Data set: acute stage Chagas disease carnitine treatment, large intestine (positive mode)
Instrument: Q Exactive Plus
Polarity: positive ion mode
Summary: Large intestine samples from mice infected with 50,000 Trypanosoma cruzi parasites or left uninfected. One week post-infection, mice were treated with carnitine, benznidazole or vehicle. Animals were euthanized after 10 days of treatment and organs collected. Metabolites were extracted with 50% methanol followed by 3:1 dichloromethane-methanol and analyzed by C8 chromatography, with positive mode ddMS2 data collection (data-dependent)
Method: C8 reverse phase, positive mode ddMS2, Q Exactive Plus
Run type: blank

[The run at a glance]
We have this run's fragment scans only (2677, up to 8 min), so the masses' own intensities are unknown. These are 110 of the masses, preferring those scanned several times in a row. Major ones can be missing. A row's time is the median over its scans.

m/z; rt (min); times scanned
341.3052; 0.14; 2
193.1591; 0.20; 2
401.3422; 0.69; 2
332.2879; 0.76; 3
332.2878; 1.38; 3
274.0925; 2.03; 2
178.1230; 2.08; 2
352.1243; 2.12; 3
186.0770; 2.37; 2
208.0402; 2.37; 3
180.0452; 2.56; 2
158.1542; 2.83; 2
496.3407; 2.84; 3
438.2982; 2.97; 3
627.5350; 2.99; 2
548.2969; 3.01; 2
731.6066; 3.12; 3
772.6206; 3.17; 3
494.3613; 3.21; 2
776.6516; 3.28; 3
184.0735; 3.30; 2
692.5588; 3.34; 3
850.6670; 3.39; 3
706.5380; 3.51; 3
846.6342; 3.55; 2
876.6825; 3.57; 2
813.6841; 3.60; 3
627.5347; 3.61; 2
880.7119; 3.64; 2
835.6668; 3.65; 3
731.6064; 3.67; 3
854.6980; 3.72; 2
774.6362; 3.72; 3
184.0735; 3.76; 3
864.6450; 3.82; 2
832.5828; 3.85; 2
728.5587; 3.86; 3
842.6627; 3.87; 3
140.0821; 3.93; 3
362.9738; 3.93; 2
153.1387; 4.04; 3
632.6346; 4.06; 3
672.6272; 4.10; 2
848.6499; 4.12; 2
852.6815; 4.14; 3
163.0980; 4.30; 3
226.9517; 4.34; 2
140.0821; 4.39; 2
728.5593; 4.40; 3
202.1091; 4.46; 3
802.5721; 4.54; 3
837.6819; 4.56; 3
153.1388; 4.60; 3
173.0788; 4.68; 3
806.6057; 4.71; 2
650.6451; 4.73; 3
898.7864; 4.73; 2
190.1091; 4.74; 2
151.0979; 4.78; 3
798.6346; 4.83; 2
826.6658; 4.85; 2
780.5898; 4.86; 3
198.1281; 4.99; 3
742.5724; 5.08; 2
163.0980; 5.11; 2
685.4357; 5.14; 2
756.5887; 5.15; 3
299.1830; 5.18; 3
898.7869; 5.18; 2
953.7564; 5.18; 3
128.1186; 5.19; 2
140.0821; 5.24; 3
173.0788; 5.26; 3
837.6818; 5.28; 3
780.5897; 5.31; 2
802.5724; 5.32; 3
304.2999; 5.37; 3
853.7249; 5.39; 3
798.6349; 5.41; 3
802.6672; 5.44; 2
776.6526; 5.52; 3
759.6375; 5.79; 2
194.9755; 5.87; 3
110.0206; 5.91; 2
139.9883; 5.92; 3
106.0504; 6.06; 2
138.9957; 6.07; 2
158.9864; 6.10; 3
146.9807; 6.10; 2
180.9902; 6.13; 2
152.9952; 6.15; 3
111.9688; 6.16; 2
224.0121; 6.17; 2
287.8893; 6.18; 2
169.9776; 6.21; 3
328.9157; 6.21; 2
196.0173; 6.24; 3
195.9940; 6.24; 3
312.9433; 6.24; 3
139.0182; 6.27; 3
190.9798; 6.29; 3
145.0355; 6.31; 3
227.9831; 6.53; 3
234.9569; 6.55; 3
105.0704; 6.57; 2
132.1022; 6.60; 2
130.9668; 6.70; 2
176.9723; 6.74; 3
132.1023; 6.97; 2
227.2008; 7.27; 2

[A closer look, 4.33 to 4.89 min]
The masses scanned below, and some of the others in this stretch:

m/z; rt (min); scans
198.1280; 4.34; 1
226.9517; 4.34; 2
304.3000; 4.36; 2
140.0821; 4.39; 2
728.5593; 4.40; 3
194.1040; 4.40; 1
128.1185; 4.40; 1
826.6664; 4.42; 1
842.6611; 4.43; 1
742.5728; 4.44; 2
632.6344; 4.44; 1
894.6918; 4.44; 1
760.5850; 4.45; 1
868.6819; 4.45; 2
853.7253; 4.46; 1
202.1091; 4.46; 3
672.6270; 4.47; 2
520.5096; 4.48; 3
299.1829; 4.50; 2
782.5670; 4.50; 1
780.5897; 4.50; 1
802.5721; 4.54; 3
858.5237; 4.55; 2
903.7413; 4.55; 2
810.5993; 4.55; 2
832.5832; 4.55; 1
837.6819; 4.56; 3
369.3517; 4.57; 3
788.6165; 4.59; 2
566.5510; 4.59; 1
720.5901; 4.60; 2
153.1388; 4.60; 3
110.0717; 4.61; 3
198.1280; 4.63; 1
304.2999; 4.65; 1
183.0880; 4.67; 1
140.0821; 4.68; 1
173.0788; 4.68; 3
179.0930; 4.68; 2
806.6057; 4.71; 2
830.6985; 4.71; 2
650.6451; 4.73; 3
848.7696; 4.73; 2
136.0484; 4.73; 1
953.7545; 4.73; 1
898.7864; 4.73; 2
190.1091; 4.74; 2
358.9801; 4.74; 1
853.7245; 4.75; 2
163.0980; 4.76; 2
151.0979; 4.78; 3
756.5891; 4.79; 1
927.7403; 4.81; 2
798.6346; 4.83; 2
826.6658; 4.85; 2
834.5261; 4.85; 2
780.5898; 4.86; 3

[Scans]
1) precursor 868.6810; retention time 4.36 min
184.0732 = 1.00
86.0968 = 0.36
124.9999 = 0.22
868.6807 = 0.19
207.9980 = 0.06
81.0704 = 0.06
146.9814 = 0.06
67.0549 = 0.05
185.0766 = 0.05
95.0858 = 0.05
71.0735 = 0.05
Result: C50H95NO8P+; most likely C50H94NO8P as [M+H]+. No structure assigned. Estimated probability 0.91.
Peak assignments: 868.6807 C50H95NO8P+ precursor; 184.0732 C5H15NO4P+; 124.9999 C2H6O4P+; 95.0858 C7H11+; 86.0968 C5H12N+; 81.0704 C6H9+; 67.0549 C5H7+

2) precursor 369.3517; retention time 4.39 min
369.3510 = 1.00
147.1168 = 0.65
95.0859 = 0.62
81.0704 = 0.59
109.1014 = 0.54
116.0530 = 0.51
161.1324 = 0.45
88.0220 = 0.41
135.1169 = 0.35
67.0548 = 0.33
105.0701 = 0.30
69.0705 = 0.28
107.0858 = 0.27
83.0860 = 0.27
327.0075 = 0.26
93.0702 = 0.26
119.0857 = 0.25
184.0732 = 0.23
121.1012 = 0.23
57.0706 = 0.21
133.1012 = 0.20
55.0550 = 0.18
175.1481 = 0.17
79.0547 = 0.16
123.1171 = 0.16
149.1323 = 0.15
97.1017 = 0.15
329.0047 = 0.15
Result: Formula only (level 4): ion C27H45+; adduct uncertain.
Peak assignments: 369.3510 C27H45+ precursor; 175.1481 C13H19+; 161.1324 C12H17+; 149.1323 C11H17+; 147.1168 C11H15+; 135.1169 C10H15+; 133.1012 C10H13+; 123.1171 C9H15+; 119.0857 C9H11+; 109.1014 C8H13+; 107.0858 C8H11+; 105.0701 C8H9+; 97.1017 C7H13+; 95.0859 C7H11+; 93.0702 C7H9+; 83.0860 C6H11+; 81.0704 C6H9+; 79.0547 C6H7+; 69.0705 C5H9+; 67.0548 C5H7+; 57.0706 C4H9+; 55.0550 C4H7+

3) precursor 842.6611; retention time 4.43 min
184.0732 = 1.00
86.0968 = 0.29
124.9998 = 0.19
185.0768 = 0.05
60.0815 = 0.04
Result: C48H93NO8P+; most likely C48H92NO8P as [M+H]+. No structure assigned. Estimated probability 0.98.
Peak assignments: 184.0732 C5H15NO4P+; 124.9998 C2H6O4P+; 86.0968 C5H12N+; 60.0815 C3H10N+

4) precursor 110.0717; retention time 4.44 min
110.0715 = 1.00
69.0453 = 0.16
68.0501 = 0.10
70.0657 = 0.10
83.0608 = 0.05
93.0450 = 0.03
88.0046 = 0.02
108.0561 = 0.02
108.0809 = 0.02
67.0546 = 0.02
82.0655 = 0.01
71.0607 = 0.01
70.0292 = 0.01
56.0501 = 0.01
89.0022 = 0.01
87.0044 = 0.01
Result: Ion formula C5H8N3+; adduct and structure open. Estimated probability 1.00.
Peak assignments: 110.0715 C5H8N3+ precursor; 93.0450 C5H5N2+ loss of NH3; 83.0608 C4H7N2+ loss of HCN; 71.0607 C3H7N2+ loss of C2HN; 70.0657 C4H8N+ loss of CN2; 69.0453 C3H5N2+ loss of C2H3N; 68.0501 C4H6N+ loss of CH2N2; 56.0501 C3H6N+ loss of C2H2N2

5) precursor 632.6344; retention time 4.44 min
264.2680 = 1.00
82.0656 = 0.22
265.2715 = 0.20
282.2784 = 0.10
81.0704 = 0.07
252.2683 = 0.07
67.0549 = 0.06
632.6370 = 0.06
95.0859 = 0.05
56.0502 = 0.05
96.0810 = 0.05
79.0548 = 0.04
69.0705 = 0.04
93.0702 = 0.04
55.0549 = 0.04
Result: The fragments point to ceramide: Cer 18:1;O2/24:0, C42H83NO3, [M+H-H2O]+. Double-bond positions are not determined.
Peak assignments: 632.6370 C42H82NO2+ precursor; 252.2683 C17H34N+; 96.0810 C6H10N+; 95.0859 C7H11+; 93.0702 C7H9+; 82.0656 C5H8N+; 81.0704 C6H9+; 79.0548 C6H7+; 69.0705 C5H9+; 67.0549 C5H7+; 56.0502 C3H6N+; 55.0549 C4H7+

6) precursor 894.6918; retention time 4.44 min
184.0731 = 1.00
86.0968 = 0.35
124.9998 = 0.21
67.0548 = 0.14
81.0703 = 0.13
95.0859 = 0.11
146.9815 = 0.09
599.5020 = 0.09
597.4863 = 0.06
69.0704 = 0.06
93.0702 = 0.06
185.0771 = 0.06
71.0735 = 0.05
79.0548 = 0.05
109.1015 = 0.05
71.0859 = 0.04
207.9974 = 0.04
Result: C52H97NO8P+; most likely C52H96NO8P as [M+H]+. No structure assigned. Estimated probability 0.92. Class: Glycerophospholipids.
Peak assignments: 597.4863 C32H70O7P+; 184.0731 C5H15NO4P+; 124.9998 C2H6O4P+; 109.1015 C8H13+; 95.0859 C7H11+; 93.0702 C7H9+; 86.0968 C5H12N+; 81.0703 C6H9+; 79.0548 C6H7+; 71.0859 C5H11+; 69.0704 C5H9+; 67.0548 C5H7+

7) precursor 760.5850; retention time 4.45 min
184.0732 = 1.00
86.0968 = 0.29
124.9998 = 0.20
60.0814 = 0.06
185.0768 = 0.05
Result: phosphatidylcholine; PC 34:1; C42H82NO8P; [M+H]+.
Peak assignments: 184.0732 C5H15NO4P+; 124.9998 C2H6O4P+; 86.0968 C5H12N+; 60.0814 C3H10N+

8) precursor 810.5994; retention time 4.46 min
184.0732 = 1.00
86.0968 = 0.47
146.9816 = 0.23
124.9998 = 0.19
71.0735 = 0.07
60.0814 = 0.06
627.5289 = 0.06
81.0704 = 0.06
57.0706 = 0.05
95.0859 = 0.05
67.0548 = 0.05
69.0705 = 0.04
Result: C46H85NO8P+; most likely C46H84NO8P as [M+H]+. No structure assigned. Estimated probability 0.92.
Peak assignments: 184.0732 C5H15NO4P+; 124.9998 C2H6O4P+; 95.0859 C7H11+; 86.0968 C5H12N+; 81.0704 C6H9+; 69.0705 C5H9+; 67.0548 C5H7+; 60.0814 C3H10N+; 57.0706 C4H9+

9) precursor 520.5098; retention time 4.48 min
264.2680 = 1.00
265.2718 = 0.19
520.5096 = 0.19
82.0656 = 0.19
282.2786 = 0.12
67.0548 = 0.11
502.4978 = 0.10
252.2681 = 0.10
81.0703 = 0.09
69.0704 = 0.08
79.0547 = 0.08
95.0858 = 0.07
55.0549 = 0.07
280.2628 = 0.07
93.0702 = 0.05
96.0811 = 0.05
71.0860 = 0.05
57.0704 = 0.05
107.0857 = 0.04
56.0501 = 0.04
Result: Lipid: Cer 18:1;O2/16:0 (C34H67NO3, [M+H-H2O]+).
Peak assignments: 520.5096 C34H66NO2+ precursor; 107.0857 C8H11+; 96.0811 C6H10N+; 95.0858 C7H11+; 93.0702 C7H9+; 82.0656 C5H8N+; 81.0703 C6H9+; 79.0547 C6H7+; 71.0860 C5H11+; 69.0704 C5H9+; 67.0548 C5H7+; 57.0704 C4H9+; 56.0501 C3H6N+; 55.0549 C4H7+

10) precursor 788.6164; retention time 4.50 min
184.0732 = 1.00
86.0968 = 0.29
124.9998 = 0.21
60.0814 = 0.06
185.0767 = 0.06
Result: Lipid: PC 36:1 (C44H86NO8P, [M+H]+).
Peak assignments: 184.0732 C5H15NO4P+; 124.9998 C2H6O4P+; 86.0968 C5H12N+; 60.0814 C3H10N+

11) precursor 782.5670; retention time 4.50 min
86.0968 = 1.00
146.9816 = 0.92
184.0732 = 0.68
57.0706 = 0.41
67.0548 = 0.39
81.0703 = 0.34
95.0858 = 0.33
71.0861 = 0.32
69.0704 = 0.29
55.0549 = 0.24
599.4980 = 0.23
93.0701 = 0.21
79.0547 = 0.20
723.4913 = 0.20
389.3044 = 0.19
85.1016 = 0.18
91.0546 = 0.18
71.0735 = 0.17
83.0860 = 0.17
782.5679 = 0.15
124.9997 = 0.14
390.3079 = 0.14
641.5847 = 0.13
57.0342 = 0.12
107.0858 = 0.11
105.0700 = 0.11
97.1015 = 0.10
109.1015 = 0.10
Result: Likely the lipid PC 34:1 (C42H82NO8P, [M+Na]+). Estimated probability 0.76.
Peak assignments: 782.5679 C42H82NNaO8P+ precursor; 641.5847 C41H78NaO3+; 389.3044 C23H42NaO3+; 146.9816 C2H5NaO4P+; 109.1015 C8H13+; 107.0858 C8H11+; 105.0700 C8H9+; 97.1015 C7H13+; 95.0858 C7H11+; 93.0701 C7H9+; 91.0546 C7H7+; 86.0968 C5H12N+; 85.1016 C6H13+; 83.0860 C6H11+; 81.0703 C6H9+; 79.0547 C6H7+; 71.0861 C5H11+; 69.0704 C5H9+; 67.0548 C5H7+; 57.0706 C4H9+; 57.0342 C3H5O+; 55.0549 C4H7+

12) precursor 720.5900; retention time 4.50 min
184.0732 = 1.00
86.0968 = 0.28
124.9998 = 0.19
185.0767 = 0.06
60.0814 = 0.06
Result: ether phosphatidylcholine; PC O-32:0; C40H82NO7P; [M+H]+.
Peak assignments: 184.0732 C5H15NO4P+; 124.9998 C2H6O4P+; 86.0968 C5H12N+; 60.0814 C3H10N+

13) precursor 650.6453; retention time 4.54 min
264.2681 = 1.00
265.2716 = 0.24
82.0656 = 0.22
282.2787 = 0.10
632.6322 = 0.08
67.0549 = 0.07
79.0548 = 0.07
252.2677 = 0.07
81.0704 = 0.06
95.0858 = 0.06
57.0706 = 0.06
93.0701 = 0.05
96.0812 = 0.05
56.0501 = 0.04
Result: Lipid: Cer 18:1;O2/24:0 (C42H83NO3, [M+H]+).
Peak assignments: 96.0812 C6H10N+; 95.0858 C7H11+; 93.0701 C7H9+; 82.0656 C5H8N+; 81.0704 C6H9+; 79.0548 C6H7+; 67.0549 C5H7+; 57.0706 C4H9+; 56.0501 C3H6N+

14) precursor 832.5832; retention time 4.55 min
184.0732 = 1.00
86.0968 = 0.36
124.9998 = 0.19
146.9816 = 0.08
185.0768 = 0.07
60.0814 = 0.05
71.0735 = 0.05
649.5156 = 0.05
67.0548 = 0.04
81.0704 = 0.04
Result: Lipid PC 40:7 (C48H82NO8P, [M+H]+); chains and positions are not fixed. Estimated probability 0.90.
Peak assignments: 184.0732 C5H15NO4P+; 124.9998 C2H6O4P+; 86.0968 C5H12N+; 81.0704 C6H9+; 67.0548 C5H7+; 60.0814 C3H10N+

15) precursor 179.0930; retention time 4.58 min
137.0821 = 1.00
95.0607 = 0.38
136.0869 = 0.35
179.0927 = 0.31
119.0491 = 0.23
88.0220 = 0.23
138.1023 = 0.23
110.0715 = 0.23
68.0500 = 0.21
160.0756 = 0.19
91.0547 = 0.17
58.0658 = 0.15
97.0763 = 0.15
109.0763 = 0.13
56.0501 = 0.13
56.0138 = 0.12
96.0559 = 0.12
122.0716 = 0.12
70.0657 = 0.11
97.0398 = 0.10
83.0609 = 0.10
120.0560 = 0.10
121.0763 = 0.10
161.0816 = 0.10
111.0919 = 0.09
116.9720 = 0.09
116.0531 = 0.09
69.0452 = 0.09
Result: Best ion formula, uncertain: C8H11N4O+. Estimated probability 0.87.
Peak assignments: 179.0927 C8H11N4O+ precursor; 161.0816 C8H9N4+ loss of H2O; 160.0756 C8H8N4+•; 137.0821 C6H9N4+ loss of C2H2O; 136.0869 C7H10N3+ loss of HNCO; 122.0716 C6H8N3+ loss of C2H3NO; 121.0763 C7H9N2+ loss of CH2N2O; 120.0560 C6H6N3+ loss of C2H5NO; 111.0919 C6H11N2+ loss of C2N2O; 110.0715 C5H8N3+ loss of C3H3NO; 109.0763 C6H9N2+ loss of C2H2N2O; 97.0763 C5H9N2+ loss of C3H2N2O; 97.0398 C4H5N2O+ loss of C4H6N2; 96.0559 C4H6N3+ loss of C4H5NO; 95.0607 C5H7N2+ loss of C3H4N2O; 83.0609 C4H7N2+ loss of C4H4N2O; 70.0657 C4H8N+; 69.0452 C3H5N2+; 68.0500 C4H6N+; 58.0658 C3H8N+; 56.0501 C3H6N+; 56.0138 C2H2NO+

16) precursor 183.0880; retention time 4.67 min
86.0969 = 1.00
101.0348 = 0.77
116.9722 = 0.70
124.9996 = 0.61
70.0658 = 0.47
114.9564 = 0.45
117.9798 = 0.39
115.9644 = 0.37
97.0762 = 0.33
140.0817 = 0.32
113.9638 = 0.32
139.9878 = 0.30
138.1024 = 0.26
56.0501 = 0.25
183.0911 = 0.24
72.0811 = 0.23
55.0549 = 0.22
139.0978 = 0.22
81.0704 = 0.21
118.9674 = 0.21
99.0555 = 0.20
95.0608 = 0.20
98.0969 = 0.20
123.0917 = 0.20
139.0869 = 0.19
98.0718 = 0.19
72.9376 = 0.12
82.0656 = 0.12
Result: Best ion formula, uncertain: C7H11N4O2+. This spectrum alone may not be enough to confirm it.

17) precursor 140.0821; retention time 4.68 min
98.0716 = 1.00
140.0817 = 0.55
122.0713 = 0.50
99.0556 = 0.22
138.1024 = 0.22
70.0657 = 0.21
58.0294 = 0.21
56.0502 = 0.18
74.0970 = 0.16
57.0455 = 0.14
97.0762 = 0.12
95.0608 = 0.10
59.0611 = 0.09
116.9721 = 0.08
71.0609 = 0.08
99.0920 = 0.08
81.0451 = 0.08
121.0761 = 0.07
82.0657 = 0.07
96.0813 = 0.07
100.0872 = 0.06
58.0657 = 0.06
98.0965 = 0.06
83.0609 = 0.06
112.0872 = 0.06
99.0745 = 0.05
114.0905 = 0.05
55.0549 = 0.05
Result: C6H10N3O+; most likely C6H9N3O as [M+H]+. No structure assigned. Estimated probability 0.85.
Peak assignments: 140.0817 C6H10N3O+ precursor; 122.0713 C6H8N3+ loss of H2O; 112.0872 C5H10N3+ loss of CO; 99.0556 C4H7N2O+ loss of C2H3N; 98.0716 C4H8N3+ loss of C2H2O; 97.0762 C5H9N2+ loss of HNCO; 95.0608 C5H7N2+ loss of CH3NO; 83.0609 C4H7N2+ loss of C2H3NO; 82.0657 C5H8N+ loss of CH2N2O; 81.0451 C4H5N2+ loss of C2H5NO; 71.0609 C3H7N2+ loss of C3H3NO; 70.0657 C4H8N+ loss of C2H2N2O; 59.0611 C2H7N2+ loss of C4H3NO; 58.0657 C3H8N+ loss of C3H2N2O; 58.0294 C2H4NO+ loss of C4H6N2; 57.0455 C2H5N2+ loss of C4H5NO; 56.0502 C3H6N+ loss of C3H4N2O; 55.0549 C4H7+ loss of C2H3N3O

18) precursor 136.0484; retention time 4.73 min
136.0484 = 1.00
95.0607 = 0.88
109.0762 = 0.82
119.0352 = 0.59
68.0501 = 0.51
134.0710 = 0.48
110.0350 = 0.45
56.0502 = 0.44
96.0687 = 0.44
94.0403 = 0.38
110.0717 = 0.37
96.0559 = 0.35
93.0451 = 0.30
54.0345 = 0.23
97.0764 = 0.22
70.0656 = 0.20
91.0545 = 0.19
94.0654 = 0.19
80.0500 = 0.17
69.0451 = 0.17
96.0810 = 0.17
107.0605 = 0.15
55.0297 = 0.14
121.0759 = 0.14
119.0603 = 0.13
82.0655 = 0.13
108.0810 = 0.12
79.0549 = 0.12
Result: Ion formula C4H7N3NaO+; adduct and structure open. This ion alone may not settle the call.

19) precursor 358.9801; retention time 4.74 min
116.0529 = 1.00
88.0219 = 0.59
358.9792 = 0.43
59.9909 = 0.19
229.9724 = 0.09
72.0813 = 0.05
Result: Likely aluminium adduct ion: AlC15H8O7S+. Estimated probability 0.62.

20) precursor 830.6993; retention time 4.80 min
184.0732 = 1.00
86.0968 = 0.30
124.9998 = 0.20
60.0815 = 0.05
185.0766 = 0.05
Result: Likely the lipid PC O-40:1 (C48H96NO7P, [M+H]+). Estimated probability 0.87.
Peak assignments: 184.0732 C5H15NO4P+; 124.9998 C2H6O4P+; 86.0968 C5H12N+; 60.0815 C3H10N+

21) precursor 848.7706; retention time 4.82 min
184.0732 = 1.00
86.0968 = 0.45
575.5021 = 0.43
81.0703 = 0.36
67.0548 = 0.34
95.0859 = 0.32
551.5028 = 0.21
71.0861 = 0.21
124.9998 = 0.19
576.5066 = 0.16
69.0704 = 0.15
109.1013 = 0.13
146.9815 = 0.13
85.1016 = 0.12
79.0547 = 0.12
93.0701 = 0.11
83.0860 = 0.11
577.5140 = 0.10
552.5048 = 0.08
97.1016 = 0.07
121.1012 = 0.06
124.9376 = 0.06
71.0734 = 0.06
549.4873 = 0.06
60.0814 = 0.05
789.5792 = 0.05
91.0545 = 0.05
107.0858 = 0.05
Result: Precursor ion composition C53H102NO6+; no structure assigned.
Peak assignments: 109.1013 C8H13+; 107.0858 C8H11+; 97.1016 C7H13+; 95.0859 C7H11+; 93.0701 C7H9+; 91.0545 C7H7+; 86.0968 C5H12N+; 85.1016 C6H13+; 83.0860 C6H11+; 81.0703 C6H9+; 79.0547 C6H7+; 71.0861 C5H11+; 69.0704 C5H9+; 67.0548 C5H7+; 60.0814 C3H10N+

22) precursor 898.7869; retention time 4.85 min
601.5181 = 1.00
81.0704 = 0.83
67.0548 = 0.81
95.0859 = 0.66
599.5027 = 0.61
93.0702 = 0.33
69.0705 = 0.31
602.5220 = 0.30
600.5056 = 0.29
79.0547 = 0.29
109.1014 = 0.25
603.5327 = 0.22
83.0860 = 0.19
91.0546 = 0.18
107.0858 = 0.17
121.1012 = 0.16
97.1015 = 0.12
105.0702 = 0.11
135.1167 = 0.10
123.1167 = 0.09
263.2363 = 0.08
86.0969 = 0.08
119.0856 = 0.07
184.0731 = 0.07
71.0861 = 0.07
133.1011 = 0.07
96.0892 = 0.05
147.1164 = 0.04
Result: triacylglycerol; TG 54:5; C57H100O6; [M+NH4]+.
Peak assignments: 147.1164 C11H15+; 135.1167 C10H15+; 133.1011 C10H13+; 123.1167 C9H15+; 119.0856 C9H11+; 109.1014 C8H13+; 107.0858 C8H11+; 105.0702 C8H9+; 97.1015 C7H13+; 95.0859 C7H11+; 93.0702 C7H9+; 91.0546 C7H7+; 83.0860 C6H11+; 81.0704 C6H9+; 79.0547 C6H7+; 71.0861 C5H11+; 69.0705 C5H9+; 67.0548 C5H7+

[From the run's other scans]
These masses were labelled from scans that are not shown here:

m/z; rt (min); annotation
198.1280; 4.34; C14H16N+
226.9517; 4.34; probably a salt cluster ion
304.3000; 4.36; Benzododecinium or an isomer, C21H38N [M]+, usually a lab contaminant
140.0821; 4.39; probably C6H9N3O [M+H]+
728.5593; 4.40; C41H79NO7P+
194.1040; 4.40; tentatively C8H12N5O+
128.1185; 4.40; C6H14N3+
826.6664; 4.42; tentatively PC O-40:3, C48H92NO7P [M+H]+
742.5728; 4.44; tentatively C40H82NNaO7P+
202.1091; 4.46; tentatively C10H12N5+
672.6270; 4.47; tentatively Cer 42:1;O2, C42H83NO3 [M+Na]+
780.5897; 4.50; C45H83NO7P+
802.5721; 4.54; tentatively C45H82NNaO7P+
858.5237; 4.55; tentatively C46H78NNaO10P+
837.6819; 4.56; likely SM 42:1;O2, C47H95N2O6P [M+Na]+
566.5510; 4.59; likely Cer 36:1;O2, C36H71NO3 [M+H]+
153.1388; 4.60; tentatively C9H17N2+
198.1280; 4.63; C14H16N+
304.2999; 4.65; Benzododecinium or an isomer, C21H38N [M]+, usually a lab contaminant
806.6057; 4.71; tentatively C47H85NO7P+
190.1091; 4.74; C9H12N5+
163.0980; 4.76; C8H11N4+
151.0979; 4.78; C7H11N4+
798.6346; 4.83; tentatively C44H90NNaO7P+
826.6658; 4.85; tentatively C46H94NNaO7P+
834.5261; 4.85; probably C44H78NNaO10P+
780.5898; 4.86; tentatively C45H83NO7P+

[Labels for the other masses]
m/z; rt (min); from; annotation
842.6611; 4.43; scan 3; probably C48H92NO8P [M+H]+
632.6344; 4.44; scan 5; Cer 18:1;O2/24:0, C42H83NO3 [M+H-H2O]+
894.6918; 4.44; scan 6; probably C52H96NO8P [M+H]+
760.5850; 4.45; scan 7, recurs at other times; PC 34:1, C42H82NO8P [M+H]+ (perhaps background, or a peak's tail)
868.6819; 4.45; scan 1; probably C50H94NO8P [M+H]+
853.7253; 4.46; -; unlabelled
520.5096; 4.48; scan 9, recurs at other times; Cer 18:1;O2/16:0, C34H67NO3 [M+H-H2O]+ (perhaps background, or a peak's tail)
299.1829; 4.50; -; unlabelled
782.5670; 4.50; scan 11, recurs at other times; likely PC 34:1, C42H82NO8P [M+Na]+ (perhaps background, or a peak's tail)
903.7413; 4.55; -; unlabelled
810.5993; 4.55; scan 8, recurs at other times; probably C46H84NO8P [M+H]+ (perhaps background, or a peak's tail)
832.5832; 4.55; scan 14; PC 40:7, C48H82NO8P [M+H]+
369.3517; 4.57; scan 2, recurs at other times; C27H45+ (perhaps background, or a peak's tail)
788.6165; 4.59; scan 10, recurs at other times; PC 36:1, C44H86NO8P [M+H]+ (perhaps background, or a peak's tail)
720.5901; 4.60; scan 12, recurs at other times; PC O-32:0, C40H82NO7P [M+H]+ (perhaps background, or a peak's tail)
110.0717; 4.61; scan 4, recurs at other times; C5H8N3+ (perhaps background, or a peak's tail)
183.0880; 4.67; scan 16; tentatively C7H11N4O2+
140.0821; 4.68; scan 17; probably C6H9N3O [M+H]+
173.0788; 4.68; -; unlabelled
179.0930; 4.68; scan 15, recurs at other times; tentatively C8H11N4O+ (perhaps background, or a peak's tail)
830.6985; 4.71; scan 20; likely PC O-40:1, C48H96NO7P [M+H]+
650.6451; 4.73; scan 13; Cer 18:1;O2/24:0, C42H83NO3 [M+H]+
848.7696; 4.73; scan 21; C53H102NO6+
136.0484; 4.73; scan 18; probably C4H7N3NaO+
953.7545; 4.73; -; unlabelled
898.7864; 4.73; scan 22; TG 54:5, C57H100O6 [M+NH4]+
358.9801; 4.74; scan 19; probably an aluminium adduct ion
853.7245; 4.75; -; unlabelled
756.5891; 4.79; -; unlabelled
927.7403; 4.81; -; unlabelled